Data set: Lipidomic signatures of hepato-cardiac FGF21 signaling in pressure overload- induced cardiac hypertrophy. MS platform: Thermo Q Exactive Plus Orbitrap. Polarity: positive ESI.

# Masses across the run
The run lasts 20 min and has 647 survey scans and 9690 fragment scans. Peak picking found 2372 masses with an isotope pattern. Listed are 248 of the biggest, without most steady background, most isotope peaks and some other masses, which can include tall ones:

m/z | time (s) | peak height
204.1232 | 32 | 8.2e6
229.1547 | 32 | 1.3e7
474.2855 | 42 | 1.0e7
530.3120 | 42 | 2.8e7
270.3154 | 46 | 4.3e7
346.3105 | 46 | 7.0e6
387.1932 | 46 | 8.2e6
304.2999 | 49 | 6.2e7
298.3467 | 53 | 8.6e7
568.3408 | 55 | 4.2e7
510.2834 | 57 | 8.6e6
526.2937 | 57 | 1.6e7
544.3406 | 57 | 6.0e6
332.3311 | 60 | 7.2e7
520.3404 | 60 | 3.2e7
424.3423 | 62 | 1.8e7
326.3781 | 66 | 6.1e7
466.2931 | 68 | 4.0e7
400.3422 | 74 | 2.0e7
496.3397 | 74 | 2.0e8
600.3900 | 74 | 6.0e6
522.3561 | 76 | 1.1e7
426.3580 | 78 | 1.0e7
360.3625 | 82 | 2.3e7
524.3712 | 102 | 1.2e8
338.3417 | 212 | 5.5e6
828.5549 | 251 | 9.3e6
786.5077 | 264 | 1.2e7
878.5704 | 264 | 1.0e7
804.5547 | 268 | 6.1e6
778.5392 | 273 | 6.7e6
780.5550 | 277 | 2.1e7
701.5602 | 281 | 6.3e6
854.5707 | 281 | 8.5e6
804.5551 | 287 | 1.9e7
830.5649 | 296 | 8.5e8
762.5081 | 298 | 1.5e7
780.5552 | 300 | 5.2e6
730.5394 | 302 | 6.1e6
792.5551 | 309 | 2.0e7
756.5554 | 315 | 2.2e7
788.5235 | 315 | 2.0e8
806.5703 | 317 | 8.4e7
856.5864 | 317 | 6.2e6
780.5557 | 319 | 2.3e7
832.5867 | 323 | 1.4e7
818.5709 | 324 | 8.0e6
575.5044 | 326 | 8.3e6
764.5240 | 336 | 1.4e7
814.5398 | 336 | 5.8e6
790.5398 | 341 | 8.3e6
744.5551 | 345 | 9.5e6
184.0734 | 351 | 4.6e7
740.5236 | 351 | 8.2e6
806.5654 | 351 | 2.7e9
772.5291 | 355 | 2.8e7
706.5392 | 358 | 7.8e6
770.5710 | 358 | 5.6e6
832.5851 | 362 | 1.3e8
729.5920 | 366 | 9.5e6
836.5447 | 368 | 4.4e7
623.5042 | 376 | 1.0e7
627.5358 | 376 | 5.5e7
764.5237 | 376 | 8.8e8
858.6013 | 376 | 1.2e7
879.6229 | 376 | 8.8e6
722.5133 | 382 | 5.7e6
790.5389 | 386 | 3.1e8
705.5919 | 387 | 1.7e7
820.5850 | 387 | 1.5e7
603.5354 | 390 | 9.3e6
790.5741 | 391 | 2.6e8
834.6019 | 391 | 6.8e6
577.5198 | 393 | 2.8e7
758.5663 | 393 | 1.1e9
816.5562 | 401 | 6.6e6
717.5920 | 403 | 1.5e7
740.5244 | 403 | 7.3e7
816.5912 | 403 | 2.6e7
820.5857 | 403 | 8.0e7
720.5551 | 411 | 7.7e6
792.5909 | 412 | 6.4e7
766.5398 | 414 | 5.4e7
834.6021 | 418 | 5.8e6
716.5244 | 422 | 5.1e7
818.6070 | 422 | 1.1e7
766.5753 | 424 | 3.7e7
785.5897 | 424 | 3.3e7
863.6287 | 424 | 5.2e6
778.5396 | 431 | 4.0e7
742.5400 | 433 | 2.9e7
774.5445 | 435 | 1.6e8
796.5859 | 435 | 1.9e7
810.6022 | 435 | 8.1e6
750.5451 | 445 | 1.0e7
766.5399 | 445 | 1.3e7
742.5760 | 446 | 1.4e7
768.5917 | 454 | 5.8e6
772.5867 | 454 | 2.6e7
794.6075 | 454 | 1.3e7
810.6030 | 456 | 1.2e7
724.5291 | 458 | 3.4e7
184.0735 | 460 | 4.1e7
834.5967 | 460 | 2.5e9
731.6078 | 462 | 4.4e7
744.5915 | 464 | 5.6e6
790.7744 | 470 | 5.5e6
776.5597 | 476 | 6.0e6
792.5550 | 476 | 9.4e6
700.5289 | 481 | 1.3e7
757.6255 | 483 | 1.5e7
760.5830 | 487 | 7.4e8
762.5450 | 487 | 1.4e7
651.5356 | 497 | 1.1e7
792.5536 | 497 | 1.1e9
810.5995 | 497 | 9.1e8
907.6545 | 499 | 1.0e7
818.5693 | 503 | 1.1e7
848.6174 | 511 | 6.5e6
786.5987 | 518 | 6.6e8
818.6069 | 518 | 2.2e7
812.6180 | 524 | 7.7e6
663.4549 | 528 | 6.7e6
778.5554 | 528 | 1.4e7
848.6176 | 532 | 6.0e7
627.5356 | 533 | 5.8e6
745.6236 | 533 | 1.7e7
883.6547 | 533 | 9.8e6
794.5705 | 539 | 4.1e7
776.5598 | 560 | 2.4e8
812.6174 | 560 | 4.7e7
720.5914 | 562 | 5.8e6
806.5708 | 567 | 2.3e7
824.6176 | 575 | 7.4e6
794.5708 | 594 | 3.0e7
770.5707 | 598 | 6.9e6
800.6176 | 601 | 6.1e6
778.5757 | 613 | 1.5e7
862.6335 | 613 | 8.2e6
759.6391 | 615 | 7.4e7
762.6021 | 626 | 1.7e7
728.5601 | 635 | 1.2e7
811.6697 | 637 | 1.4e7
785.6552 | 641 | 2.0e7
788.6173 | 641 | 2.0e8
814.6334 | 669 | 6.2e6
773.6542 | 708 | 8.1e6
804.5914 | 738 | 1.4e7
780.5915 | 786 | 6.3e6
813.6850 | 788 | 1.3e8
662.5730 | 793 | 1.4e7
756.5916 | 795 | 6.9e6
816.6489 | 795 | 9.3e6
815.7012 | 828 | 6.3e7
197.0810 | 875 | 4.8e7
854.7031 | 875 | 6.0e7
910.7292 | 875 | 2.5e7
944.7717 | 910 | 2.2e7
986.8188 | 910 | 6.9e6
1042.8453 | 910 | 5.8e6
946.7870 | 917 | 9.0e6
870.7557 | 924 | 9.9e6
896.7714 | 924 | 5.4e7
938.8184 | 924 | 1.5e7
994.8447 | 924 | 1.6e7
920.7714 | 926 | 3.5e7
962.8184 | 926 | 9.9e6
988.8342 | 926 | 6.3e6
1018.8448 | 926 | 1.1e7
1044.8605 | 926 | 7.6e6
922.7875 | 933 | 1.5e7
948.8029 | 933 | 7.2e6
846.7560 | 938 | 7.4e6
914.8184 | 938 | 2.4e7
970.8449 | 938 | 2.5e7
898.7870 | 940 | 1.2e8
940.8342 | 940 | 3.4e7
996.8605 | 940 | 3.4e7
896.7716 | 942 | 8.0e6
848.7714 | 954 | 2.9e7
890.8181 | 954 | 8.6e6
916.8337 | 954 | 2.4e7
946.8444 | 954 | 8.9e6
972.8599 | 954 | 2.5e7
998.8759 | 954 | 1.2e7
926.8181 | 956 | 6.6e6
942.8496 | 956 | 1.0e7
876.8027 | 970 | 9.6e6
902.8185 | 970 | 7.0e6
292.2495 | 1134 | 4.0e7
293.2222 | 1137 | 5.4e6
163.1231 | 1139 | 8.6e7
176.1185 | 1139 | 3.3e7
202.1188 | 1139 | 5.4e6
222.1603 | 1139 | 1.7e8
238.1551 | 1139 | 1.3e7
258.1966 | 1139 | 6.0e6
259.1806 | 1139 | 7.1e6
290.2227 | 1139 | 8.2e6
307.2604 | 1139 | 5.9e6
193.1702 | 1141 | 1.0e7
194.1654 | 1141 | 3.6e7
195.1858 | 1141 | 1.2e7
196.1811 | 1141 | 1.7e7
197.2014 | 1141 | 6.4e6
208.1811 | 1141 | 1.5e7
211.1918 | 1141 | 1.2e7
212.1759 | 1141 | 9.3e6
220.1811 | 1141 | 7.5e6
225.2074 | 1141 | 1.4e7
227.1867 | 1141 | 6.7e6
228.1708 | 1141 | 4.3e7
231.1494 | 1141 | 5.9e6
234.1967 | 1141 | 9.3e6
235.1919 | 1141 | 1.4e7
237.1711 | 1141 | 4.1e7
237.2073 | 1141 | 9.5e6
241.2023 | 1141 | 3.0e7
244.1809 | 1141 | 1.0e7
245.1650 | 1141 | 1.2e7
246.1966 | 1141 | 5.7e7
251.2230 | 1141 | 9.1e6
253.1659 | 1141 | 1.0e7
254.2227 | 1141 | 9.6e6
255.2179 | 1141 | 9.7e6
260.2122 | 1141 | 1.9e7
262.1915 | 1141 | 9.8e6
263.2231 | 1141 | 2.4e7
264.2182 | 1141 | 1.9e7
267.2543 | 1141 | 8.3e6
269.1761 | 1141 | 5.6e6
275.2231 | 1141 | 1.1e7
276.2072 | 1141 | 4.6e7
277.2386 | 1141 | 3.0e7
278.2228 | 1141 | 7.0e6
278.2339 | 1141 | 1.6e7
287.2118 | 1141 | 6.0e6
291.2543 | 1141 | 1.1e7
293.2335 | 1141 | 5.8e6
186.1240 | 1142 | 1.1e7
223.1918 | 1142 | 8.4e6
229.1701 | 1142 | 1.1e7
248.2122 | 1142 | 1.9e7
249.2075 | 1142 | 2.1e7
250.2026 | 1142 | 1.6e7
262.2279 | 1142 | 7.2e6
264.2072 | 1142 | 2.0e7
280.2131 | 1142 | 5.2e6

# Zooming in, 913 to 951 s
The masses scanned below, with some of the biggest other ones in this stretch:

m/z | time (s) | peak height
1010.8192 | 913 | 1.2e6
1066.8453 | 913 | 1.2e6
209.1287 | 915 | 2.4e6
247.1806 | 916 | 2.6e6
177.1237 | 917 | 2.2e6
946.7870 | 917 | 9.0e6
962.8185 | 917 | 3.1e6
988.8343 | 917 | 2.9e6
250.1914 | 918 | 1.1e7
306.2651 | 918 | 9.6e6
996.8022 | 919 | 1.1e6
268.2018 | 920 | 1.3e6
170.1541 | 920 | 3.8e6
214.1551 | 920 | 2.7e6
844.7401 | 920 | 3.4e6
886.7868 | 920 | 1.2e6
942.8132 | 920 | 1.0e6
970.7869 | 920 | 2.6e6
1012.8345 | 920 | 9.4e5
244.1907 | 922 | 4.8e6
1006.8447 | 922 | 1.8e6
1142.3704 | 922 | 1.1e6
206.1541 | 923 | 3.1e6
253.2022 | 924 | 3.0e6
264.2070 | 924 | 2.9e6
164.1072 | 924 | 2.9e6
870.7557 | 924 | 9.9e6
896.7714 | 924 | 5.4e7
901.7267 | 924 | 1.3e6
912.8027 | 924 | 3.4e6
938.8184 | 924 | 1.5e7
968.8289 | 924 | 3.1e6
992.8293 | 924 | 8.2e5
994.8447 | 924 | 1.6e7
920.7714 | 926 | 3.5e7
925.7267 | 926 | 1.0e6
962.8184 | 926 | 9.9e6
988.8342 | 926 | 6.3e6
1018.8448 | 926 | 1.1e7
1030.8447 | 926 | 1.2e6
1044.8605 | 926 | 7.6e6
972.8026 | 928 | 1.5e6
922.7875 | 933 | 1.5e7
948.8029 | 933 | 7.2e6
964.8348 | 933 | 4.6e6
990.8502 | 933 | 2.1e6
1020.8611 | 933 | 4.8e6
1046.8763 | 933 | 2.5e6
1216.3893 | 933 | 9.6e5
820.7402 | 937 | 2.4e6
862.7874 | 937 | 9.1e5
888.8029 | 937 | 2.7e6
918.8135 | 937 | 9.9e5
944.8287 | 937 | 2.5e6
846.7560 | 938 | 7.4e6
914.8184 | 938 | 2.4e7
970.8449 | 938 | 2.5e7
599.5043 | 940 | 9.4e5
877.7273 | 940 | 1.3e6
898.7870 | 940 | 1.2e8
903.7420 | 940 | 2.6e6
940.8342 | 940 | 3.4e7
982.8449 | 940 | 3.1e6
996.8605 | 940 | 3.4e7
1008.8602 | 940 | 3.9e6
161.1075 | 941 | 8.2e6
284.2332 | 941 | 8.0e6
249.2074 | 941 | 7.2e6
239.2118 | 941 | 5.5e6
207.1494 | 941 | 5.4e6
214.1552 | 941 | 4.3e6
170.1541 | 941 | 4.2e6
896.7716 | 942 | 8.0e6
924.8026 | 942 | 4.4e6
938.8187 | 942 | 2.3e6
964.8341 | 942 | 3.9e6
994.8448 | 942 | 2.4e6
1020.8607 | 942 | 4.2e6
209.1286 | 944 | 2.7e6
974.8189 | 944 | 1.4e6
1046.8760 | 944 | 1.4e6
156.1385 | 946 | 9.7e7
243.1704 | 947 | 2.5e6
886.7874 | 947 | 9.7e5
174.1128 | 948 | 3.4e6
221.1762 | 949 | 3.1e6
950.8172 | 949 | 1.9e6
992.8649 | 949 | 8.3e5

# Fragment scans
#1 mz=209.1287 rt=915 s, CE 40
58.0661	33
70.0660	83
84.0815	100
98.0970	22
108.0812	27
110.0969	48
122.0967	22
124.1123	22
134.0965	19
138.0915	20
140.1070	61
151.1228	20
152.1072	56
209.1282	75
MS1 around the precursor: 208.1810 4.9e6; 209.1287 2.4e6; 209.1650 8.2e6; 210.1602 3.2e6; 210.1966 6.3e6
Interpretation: Ion formula probably C11H17N2O2+. This ion alone may not settle the call. Confidence 0.68. The spectrum may be mixed.
Fragment ions: 209.1282 C11H17N2O2+ precursor; 152.1072 C9H14NO+; 140.1070 C8H14NO+; 138.0915 C8H12NO+; 124.1123 C8H14N+; 110.0969 C7H12N+; 108.0812 C7H10N+; 98.0970 C6H12N+; 84.0815 C5H10N+; 70.0660 C4H8N+; 58.0661 C3H8N+

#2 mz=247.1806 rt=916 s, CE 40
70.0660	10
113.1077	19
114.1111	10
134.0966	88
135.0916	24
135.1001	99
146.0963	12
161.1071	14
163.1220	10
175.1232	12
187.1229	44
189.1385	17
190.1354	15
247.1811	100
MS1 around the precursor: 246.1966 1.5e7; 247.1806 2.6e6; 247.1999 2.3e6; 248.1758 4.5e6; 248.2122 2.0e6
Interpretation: Ion formula probably C15H23N2O+. This ion alone may not settle the call. The spectrum may be mixed.

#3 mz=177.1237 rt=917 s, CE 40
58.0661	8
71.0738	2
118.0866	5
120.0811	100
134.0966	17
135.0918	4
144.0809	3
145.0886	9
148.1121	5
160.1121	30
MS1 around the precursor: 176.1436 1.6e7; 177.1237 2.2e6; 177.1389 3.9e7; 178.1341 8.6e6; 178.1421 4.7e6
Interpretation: Low-mass fragments fit 58.0661 C3H8N+. Formula: undetermined. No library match. The spectrum may be mixed.

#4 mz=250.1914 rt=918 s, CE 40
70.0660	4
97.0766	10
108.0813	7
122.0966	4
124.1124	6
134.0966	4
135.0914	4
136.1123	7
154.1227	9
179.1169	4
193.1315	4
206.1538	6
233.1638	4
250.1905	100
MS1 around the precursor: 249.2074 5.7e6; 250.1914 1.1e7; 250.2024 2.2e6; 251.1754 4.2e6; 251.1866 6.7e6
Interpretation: Low-mass fragments fit 136.1123 C9H14N+, 124.1124 C8H14N+, 108.0813 C7H10N+, 97.0766 C5H9N2+, 70.0660 C4H8N+. Commonly read as 70.0660 (proline immonium), though other structures fit. Formula: undetermined. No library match.

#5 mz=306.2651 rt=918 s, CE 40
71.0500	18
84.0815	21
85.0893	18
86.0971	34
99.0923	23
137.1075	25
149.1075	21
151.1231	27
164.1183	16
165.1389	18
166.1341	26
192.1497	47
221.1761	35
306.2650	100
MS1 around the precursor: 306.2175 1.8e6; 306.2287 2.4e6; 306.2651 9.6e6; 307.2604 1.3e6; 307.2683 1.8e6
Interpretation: Low-mass fragments fit 166.1341 C9H16N3+, 165.1389 C10H17N2+, 149.1075 C9H13N2+, 137.1075 C8H13N2+, 99.0923 C5H11N2+, 86.0971 C5H12N+, 84.0815 C5H10N+, 71.0500 C4H7O+. Commonly read as 86.0971 (leucine or isoleucine immonium), 84.0815 (lysine or pipecolate immonium), though other structures fit. Formula: undetermined. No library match.

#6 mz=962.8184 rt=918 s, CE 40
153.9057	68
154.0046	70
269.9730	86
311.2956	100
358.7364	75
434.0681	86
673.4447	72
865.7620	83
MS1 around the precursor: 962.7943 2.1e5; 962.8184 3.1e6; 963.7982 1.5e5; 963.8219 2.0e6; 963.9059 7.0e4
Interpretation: Ion formula probably C62H108NO6+.

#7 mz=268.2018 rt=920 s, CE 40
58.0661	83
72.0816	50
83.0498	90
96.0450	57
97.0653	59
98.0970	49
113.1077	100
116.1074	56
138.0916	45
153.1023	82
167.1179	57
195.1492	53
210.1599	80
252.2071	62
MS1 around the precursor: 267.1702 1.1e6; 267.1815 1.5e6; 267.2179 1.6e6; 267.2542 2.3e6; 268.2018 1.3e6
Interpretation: Low-mass fragments fit 113.1077 C6H13N2+, 98.0970 C6H12N+, 97.0653 C6H9O+, 96.0450 C5H6NO+, 83.0498 C5H7O+, 72.0816 C4H10N+, 58.0661 C3H8N+. Candidate ion formulas, none certain: C14H26N3O2+, score 0.19. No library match. The spectrum may be mixed.

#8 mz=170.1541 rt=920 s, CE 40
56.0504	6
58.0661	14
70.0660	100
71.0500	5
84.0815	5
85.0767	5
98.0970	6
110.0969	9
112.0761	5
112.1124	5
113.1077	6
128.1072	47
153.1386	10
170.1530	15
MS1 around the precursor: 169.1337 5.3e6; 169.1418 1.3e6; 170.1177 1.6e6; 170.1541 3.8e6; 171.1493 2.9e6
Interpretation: C10H20NO+; most likely C10H19NO as [M+H]+. No structure assigned. Confidence 0.73.
Fragment ions: 170.1530 C10H20NO+ precursor; 128.1072 C7H14NO+; 112.1124 C7H14N+; 112.0761 C6H10NO+; 110.0969 C7H12N+; 98.0970 C6H12N+; 84.0815 C5H10N+; 71.0500 C4H7O+; 70.0660 C4H8N+; 58.0661 C3H8N+; 56.0504 C3H6N+

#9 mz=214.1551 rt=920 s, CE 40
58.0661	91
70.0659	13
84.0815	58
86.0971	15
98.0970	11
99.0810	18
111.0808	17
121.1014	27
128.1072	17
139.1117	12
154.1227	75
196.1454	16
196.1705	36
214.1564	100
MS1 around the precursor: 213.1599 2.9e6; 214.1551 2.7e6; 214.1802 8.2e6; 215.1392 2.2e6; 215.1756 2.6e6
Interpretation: Ion formula probably C10H20N3O2+. Confidence 0.76. The spectrum may be mixed.
Fragment ions: 214.1564 C10H20N3O2+ precursor; 196.1454 C10H18N3O+; 154.1227 C9H16NO+; 139.1117 C9H15O+; 128.1072 C7H14NO+; 121.1014 C9H13+; 111.0808 C7H11O+; 99.0810 C6H11O+; 98.0970 C6H12N+; 86.0971 C5H12N+; 84.0815 C5H10N+; 70.0659 C4H8N+; 58.0661 C3H8N+

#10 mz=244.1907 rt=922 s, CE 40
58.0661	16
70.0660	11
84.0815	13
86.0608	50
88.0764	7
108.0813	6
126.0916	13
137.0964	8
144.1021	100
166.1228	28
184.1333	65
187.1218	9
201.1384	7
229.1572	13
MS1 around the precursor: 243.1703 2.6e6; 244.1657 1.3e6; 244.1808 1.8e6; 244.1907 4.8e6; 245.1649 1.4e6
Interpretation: Low-mass fragments fit 88.0764 C4H10NO+, 86.0608 C4H8NO+, 84.0815 C5H10N+, 70.0660 C4H8N+, 58.0661 C3H8N+. Formula: undetermined. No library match.

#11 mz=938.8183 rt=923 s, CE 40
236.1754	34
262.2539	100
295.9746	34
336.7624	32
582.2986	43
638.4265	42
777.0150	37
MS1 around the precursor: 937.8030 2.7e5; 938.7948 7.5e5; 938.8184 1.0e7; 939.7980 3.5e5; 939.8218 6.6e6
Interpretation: Ion formula probably C60H108NO6+. Some main peaks are unassigned, so the spectrum may be mixed.

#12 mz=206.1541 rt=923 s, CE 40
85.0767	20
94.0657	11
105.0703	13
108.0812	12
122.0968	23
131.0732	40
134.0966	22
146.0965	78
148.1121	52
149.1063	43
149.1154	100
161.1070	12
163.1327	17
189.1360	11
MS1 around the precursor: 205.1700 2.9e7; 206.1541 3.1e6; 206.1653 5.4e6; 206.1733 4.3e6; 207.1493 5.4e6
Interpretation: C13H20NO+; most likely C13H19NO as [M+H]+. No structure assigned. Confidence 0.76. The spectrum may be mixed.
Fragment ions: 148.1121 C10H14N+; 146.0965 C10H12N+; 131.0732 C9H9N+•; 108.0812 C7H10N+; 105.0703 C8H9+; 94.0657 C6H8N+
Candidates for C13H19NO [M+H]+, with the chance of each: CC(=O)CC(C)NCCc1ccccc1: 41%; other: 59%

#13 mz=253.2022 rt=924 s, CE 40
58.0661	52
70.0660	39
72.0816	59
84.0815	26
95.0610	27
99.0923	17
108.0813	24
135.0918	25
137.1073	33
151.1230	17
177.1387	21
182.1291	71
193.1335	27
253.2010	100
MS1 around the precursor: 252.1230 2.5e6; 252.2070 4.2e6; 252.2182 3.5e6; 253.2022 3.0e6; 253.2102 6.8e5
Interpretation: Low-mass fragments fit 108.0813 C7H10N+, 99.0923 C5H11N2+, 95.0610 C5H7N2+, 84.0815 C5H10N+, 72.0816 C4H10N+, 70.0660 C4H8N+, 58.0661 C3H8N+. Commonly read as 84.0815 (lysine or pipecolate immonium), 70.0660 (proline immonium), though other structures fit. Candidate ion formulas, none certain: C13H25N4O+, score 0.22. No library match. The spectrum may be mixed.

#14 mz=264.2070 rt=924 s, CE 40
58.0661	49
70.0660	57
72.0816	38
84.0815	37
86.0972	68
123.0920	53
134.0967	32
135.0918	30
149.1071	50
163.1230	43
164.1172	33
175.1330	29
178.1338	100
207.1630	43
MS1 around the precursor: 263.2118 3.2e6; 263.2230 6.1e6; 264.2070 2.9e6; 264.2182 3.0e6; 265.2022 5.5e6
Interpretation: Low-mass fragments fit 123.0920 C7H11N2+, 86.0972 C5H12N+, 84.0815 C5H10N+, 72.0816 C4H10N+, 70.0660 C4H8N+, 58.0661 C3H8N+. Commonly read as 86.0972 (leucine or isoleucine immonium), 84.0815 (lysine or pipecolate immonium), 70.0660 (proline immonium), though other structures fit. Formula: undetermined. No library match. The spectrum may be mixed.

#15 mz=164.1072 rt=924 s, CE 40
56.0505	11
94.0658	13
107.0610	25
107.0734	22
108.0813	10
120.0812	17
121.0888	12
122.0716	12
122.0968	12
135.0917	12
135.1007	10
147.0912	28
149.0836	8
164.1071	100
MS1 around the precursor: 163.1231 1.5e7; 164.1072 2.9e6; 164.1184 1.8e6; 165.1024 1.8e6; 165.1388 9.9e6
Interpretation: The ion is C10H14NO+. Confidence 0.92. The spectrum may be mixed.
Fragment ions: 164.1071 C10H14NO+ precursor; 149.0836 C9H11NO+•; 121.0888 C8H11N+•; 108.0813 C7H10N+; 107.0734 C7H9N+•; 94.0658 C6H8N+; 56.0505 C3H6N+

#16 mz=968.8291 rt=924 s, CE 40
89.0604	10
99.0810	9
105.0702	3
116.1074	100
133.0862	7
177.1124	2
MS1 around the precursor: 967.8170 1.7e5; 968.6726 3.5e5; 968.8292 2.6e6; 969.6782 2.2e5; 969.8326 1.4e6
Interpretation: Ion formula probably C61H110NO7+. This ion alone may not settle the call. Confidence 0.57.
Fragment ions: 116.1074 C6H14NO+; 99.0810 C6H11O+

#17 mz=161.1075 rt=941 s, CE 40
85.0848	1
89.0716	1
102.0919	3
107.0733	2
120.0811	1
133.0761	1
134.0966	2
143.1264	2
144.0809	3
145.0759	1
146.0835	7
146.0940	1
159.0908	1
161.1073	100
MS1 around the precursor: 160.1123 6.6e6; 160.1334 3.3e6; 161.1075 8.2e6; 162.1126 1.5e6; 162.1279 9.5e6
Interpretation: Ion formula probably C10H13N2+. This spectrum alone may not be enough to confirm it.

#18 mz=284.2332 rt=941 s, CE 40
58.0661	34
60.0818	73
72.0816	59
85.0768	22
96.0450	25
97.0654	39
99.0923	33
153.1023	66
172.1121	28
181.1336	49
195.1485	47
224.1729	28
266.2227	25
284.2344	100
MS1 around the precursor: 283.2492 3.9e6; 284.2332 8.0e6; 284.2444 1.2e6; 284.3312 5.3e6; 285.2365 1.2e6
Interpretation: Mass differences fit H2O to 266.2227. Low-mass fragments fit 99.0923 C5H11N2+, 97.0654 C6H9O+, 96.0450 C5H6NO+, 85.0768 C4H9N2+, 72.0816 C4H10N+, 60.0818 C3H10N+, 58.0661 C3H8N+. Formula: undetermined. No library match. The spectrum may be mixed.

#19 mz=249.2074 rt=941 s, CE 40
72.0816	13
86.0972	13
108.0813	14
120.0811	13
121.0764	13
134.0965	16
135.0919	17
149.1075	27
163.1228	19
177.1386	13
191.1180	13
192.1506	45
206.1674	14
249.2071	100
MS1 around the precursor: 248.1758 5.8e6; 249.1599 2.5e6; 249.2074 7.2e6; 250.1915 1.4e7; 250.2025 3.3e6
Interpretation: Low-mass fragments fit 149.1075 C9H13N2+, 121.0764 C7H9N2+, 108.0813 C7H10N+, 86.0972 C5H12N+, 72.0816 C4H10N+. Commonly read as 86.0972 (leucine or isoleucine immonium), though other structures fit. Formula: undetermined. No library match. The spectrum may be mixed.

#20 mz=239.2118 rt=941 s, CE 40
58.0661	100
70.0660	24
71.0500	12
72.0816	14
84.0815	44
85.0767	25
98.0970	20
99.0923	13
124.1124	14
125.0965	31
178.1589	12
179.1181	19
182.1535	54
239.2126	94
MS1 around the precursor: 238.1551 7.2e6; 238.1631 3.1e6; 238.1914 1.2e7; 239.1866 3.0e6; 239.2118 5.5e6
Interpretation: Low-mass fragments fit 124.1124 C8H14N+, 99.0923 C5H11N2+, 98.0970 C6H12N+, 85.0767 C4H9N2+, 84.0815 C5H10N+, 72.0816 C4H10N+, 71.0500 C4H7O+, 70.0660 C4H8N+, 58.0661 C3H8N+. Commonly read as 84.0815 (lysine or pipecolate immonium), 70.0660 (proline immonium), though other structures fit. Formula: undetermined. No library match. The spectrum may be mixed.

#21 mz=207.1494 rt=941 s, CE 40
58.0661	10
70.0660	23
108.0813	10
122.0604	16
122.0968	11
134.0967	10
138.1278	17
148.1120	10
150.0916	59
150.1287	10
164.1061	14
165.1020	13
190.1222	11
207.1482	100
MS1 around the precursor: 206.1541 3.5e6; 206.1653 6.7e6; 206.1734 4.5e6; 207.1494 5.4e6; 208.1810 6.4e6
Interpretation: Low-mass fragments fit 150.1287 C10H16N+, 138.1278 C9H16N+, 108.0813 C7H10N+, 70.0660 C4H8N+, 58.0661 C3H8N+. Commonly read as 70.0660 (proline immonium), though other structures fit. Formula: undetermined. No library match. The spectrum may be mixed.

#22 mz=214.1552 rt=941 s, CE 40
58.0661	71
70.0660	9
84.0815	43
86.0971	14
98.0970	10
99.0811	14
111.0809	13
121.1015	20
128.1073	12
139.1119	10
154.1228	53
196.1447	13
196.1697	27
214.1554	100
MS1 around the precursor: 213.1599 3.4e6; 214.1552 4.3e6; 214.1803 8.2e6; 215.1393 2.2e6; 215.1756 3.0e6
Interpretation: Ion formula probably C10H20N3O2+. Confidence 0.76. The spectrum may be mixed.
Fragment ions: 214.1554 C10H20N3O2+ precursor; 196.1447 C10H18N3O+; 154.1228 C9H16NO+; 139.1119 C9H15O+; 128.1073 C7H14NO+; 121.1015 C9H13+; 111.0809 C7H11O+; 99.0811 C6H11O+; 98.0970 C6H12N+; 86.0971 C5H12N+; 84.0815 C5H10N+; 70.0660 C4H8N+; 58.0661 C3H8N+

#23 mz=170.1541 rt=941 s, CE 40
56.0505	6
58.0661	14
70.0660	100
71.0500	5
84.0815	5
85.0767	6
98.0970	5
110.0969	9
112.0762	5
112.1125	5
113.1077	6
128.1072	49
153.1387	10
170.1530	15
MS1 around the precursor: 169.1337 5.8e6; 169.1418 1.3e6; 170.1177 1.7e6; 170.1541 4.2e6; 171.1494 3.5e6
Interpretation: C10H20NO+; most likely C10H19NO as [M+H]+. No structure assigned. Confidence 0.73.
Fragment ions: 170.1530 C10H20NO+ precursor; 128.1072 C7H14NO+; 112.1125 C7H14N+; 112.0762 C6H10NO+; 110.0969 C7H12N+; 98.0970 C6H12N+; 84.0815 C5H10N+; 71.0500 C4H7O+; 70.0660 C4H8N+; 58.0661 C3H8N+; 56.0505 C3H6N+

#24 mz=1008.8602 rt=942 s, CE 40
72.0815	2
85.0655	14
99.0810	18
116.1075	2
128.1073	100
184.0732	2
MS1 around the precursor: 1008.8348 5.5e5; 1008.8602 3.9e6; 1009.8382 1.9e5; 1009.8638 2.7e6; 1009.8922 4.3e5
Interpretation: Low-mass fragments fit 99.0810 C6H11O+, 85.0655 C5H9O+. Formula: undetermined. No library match.

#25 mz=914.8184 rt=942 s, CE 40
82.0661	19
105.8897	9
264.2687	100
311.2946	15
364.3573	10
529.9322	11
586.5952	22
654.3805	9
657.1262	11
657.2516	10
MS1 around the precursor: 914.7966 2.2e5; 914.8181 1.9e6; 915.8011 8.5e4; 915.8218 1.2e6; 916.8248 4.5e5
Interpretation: Ion formula probably C58H108NO6+. This scan alone may not settle the call.

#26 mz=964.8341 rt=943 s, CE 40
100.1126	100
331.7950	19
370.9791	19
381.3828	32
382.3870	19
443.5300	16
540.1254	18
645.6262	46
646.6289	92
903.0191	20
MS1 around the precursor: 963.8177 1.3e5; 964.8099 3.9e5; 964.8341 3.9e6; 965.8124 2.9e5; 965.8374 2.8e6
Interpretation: Ion formula probably C62H110NO6+. This scan alone may not settle the call. Confidence 0.79.
Fragment ions: 645.6262 C46H79N+•

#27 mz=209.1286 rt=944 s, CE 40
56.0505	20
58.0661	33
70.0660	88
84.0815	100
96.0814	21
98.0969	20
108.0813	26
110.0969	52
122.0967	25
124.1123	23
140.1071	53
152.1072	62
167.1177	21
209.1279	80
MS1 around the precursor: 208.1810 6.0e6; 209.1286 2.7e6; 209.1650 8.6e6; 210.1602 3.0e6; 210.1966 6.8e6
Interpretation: Ion formula probably C11H17N2O2+. This ion alone may not settle the call. Confidence 0.70. The spectrum may be mixed.
Fragment ions: 209.1279 C11H17N2O2+ precursor; 152.1072 C9H14NO+; 140.1071 C8H14NO+; 124.1123 C8H14N+; 110.0969 C7H12N+; 108.0813 C7H10N+; 98.0969 C6H12N+; 96.0814 C6H10N+; 84.0815 C5H10N+; 70.0660 C4H8N+; 58.0661 C3H8N+; 56.0505 C3H6N+

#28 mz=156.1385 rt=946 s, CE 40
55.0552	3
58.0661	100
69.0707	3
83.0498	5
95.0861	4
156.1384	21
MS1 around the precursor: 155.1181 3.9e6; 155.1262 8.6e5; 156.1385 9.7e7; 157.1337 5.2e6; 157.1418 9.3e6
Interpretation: [M+H]+ of C9H17NO, probably Triacetonamine, CC1(C)CC(=O)CC(C)(C)N1. Confidence 0.85.
Fragment ions: 156.1384 C9H18NO+ precursor; 83.0498 C5H7O+; 58.0661 C3H8N+
Candidates for C9H17NO [M+H]+, with the chance of each: Triacetonamine, CC1(C)CC(=O)CC(C)(C)N1: 85%; other: 15%

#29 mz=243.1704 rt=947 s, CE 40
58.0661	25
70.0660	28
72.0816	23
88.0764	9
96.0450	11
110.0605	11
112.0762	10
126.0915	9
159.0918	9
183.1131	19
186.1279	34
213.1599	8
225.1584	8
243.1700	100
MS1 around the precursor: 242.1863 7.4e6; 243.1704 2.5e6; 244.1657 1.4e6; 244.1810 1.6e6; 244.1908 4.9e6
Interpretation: Low-mass fragments fit 112.0762 C6H10NO+, 110.0605 C6H8NO+, 96.0450 C5H6NO+, 88.0764 C4H10NO+, 72.0816 C4H10N+, 70.0660 C4H8N+, 58.0661 C3H8N+. Commonly read as 70.0660 (proline immonium), though other structures fit. Formula: undetermined. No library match. The spectrum may be mixed.

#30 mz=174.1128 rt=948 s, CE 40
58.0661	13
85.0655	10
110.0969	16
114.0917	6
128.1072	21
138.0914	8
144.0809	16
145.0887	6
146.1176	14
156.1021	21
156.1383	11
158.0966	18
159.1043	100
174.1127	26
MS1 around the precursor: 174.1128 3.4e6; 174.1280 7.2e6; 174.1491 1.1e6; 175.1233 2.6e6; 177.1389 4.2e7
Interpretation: C8H16NO3+; most likely C8H15NO3 as [M+H]+. No structure assigned. The spectrum may be mixed.

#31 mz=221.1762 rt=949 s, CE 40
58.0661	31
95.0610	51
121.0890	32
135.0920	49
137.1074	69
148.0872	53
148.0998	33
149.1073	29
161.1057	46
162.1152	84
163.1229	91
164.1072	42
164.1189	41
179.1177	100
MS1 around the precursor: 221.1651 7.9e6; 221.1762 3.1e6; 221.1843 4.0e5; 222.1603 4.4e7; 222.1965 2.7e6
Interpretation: The ion is C12H21N4+. This ion alone may not settle the call. Confidence 0.97. The spectrum may be mixed.
Fragment ions: 164.1189 C9H14N3+; 164.1072 C8H12N4+•; 163.1229 C10H15N2+; 162.1152 C10H14N2+•; 149.1073 C9H13N2+; 148.0998 C9H12N2+•; 148.0872 C8H10N3+; 137.1074 C8H13N2+; 121.0890 C8H11N+•; 95.0610 C5H7N2+; 58.0661 C3H8N+

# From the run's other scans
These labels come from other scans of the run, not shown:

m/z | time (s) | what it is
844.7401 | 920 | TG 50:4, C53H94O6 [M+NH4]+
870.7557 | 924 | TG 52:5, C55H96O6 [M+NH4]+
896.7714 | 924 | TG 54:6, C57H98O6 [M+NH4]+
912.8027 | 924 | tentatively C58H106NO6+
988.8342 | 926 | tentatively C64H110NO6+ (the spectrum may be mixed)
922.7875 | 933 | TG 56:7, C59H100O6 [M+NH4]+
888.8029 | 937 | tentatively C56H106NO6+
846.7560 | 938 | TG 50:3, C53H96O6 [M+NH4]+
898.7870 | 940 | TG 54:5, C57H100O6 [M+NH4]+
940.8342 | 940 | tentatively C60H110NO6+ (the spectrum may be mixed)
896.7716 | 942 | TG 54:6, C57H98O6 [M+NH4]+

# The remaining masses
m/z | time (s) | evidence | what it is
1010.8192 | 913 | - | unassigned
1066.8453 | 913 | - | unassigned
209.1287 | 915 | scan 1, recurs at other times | tentatively C11H17N2O2+ (the spectrum may be mixed) (perhaps background, or a peak's tail)
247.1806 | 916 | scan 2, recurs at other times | tentatively C15H23N2O+ (the spectrum may be mixed) (perhaps background, or a peak's tail)
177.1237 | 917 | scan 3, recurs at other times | unassigned (perhaps background, or a peak's tail)
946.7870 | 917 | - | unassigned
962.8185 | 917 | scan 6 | tentatively C62H108NO6+
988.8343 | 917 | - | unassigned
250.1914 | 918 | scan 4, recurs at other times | unassigned (perhaps background, or a peak's tail)
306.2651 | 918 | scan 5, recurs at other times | unassigned (perhaps background, or a peak's tail)
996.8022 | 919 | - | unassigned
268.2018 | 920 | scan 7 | unassigned
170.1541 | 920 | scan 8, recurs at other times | probably C10H19NO [M+H]+ (perhaps background, or a peak's tail)
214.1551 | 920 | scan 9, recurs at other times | tentatively C10H20N3O2+ (the spectrum may be mixed) (perhaps background, or a peak's tail)
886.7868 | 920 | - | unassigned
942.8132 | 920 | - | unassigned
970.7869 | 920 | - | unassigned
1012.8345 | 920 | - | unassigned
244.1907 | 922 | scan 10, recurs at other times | unassigned (perhaps background, or a peak's tail)
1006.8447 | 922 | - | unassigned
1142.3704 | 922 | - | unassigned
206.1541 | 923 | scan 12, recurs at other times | probably C13H19NO [M+H]+ (the spectrum may be mixed) (perhaps background, or a peak's tail)
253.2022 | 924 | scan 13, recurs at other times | unassigned (perhaps background, or a peak's tail)
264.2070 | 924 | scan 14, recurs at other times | unassigned (perhaps background, or a peak's tail)
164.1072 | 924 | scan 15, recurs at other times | C10H14NO+ (the spectrum may be mixed) (perhaps background, or a peak's tail)
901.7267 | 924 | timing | probably [M+Na]+ of the molecule that gives 896.7714 (TG 54:6)
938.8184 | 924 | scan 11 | tentatively C60H108NO6+ (the spectrum may be mixed)
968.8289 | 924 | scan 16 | tentatively C61H110NO7+
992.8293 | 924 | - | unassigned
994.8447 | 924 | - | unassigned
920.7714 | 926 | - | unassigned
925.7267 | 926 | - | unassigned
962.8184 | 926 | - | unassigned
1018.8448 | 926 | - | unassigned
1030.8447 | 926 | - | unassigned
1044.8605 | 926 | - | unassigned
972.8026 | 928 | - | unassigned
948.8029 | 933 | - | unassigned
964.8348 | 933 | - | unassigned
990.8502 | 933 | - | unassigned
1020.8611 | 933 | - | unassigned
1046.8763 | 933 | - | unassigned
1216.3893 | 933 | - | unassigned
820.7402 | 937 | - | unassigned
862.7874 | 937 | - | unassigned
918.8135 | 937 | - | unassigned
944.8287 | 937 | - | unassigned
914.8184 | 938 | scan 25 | tentatively C58H108NO6+
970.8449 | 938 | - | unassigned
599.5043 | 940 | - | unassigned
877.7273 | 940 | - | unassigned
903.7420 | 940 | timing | probably [M+Na]+ of the molecule that gives 898.7870 (TG 54:5)
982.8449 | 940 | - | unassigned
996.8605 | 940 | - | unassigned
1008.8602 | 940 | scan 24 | unassigned
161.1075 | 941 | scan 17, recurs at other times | tentatively C10H13N2+ (perhaps background, or a peak's tail)
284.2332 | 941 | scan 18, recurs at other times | unassigned (perhaps background, or a peak's tail)
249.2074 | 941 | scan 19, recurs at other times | unassigned (perhaps background, or a peak's tail)
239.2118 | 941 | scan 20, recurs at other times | unassigned (perhaps background, or a peak's tail)
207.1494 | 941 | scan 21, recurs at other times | unassigned (perhaps background, or a peak's tail)
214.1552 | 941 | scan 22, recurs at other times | tentatively C10H20N3O2+ (the spectrum may be mixed) (perhaps background, or a peak's tail)
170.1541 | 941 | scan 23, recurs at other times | probably C10H19NO [M+H]+ (perhaps background, or a peak's tail)
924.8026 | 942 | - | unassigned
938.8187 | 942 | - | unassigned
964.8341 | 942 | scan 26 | tentatively C62H110NO6+
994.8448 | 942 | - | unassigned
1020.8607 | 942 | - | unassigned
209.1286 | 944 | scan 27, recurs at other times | tentatively C11H17N2O2+ (the spectrum may be mixed) (perhaps background, or a peak's tail)
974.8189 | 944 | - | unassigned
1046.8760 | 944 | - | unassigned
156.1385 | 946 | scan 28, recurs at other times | likely Triacetonamine, C9H17NO [M+H]+, usually a lab contaminant (perhaps background, or a peak's tail)
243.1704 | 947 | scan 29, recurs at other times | unassigned (perhaps background, or a peak's tail)
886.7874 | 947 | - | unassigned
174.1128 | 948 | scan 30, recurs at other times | probably C8H15NO3 [M+H]+ (the spectrum may be mixed) (perhaps background, or a peak's tail)
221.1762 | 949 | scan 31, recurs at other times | probably C12H21N4+ (the spectrum may be mixed) (perhaps background, or a peak's tail)
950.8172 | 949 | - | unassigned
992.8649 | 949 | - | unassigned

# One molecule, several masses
- At 924 s, 2 masses probably come from one molecule, TG 54:6 (C57H98O6): 896.7714 [M+NH4]+ and 901.7267 [M+Na]+.
- At 940 s, 2 masses probably come from one molecule, TG 54:5 (C57H100O6): 898.7870 [M+NH4]+ and 903.7420 [M+Na]+.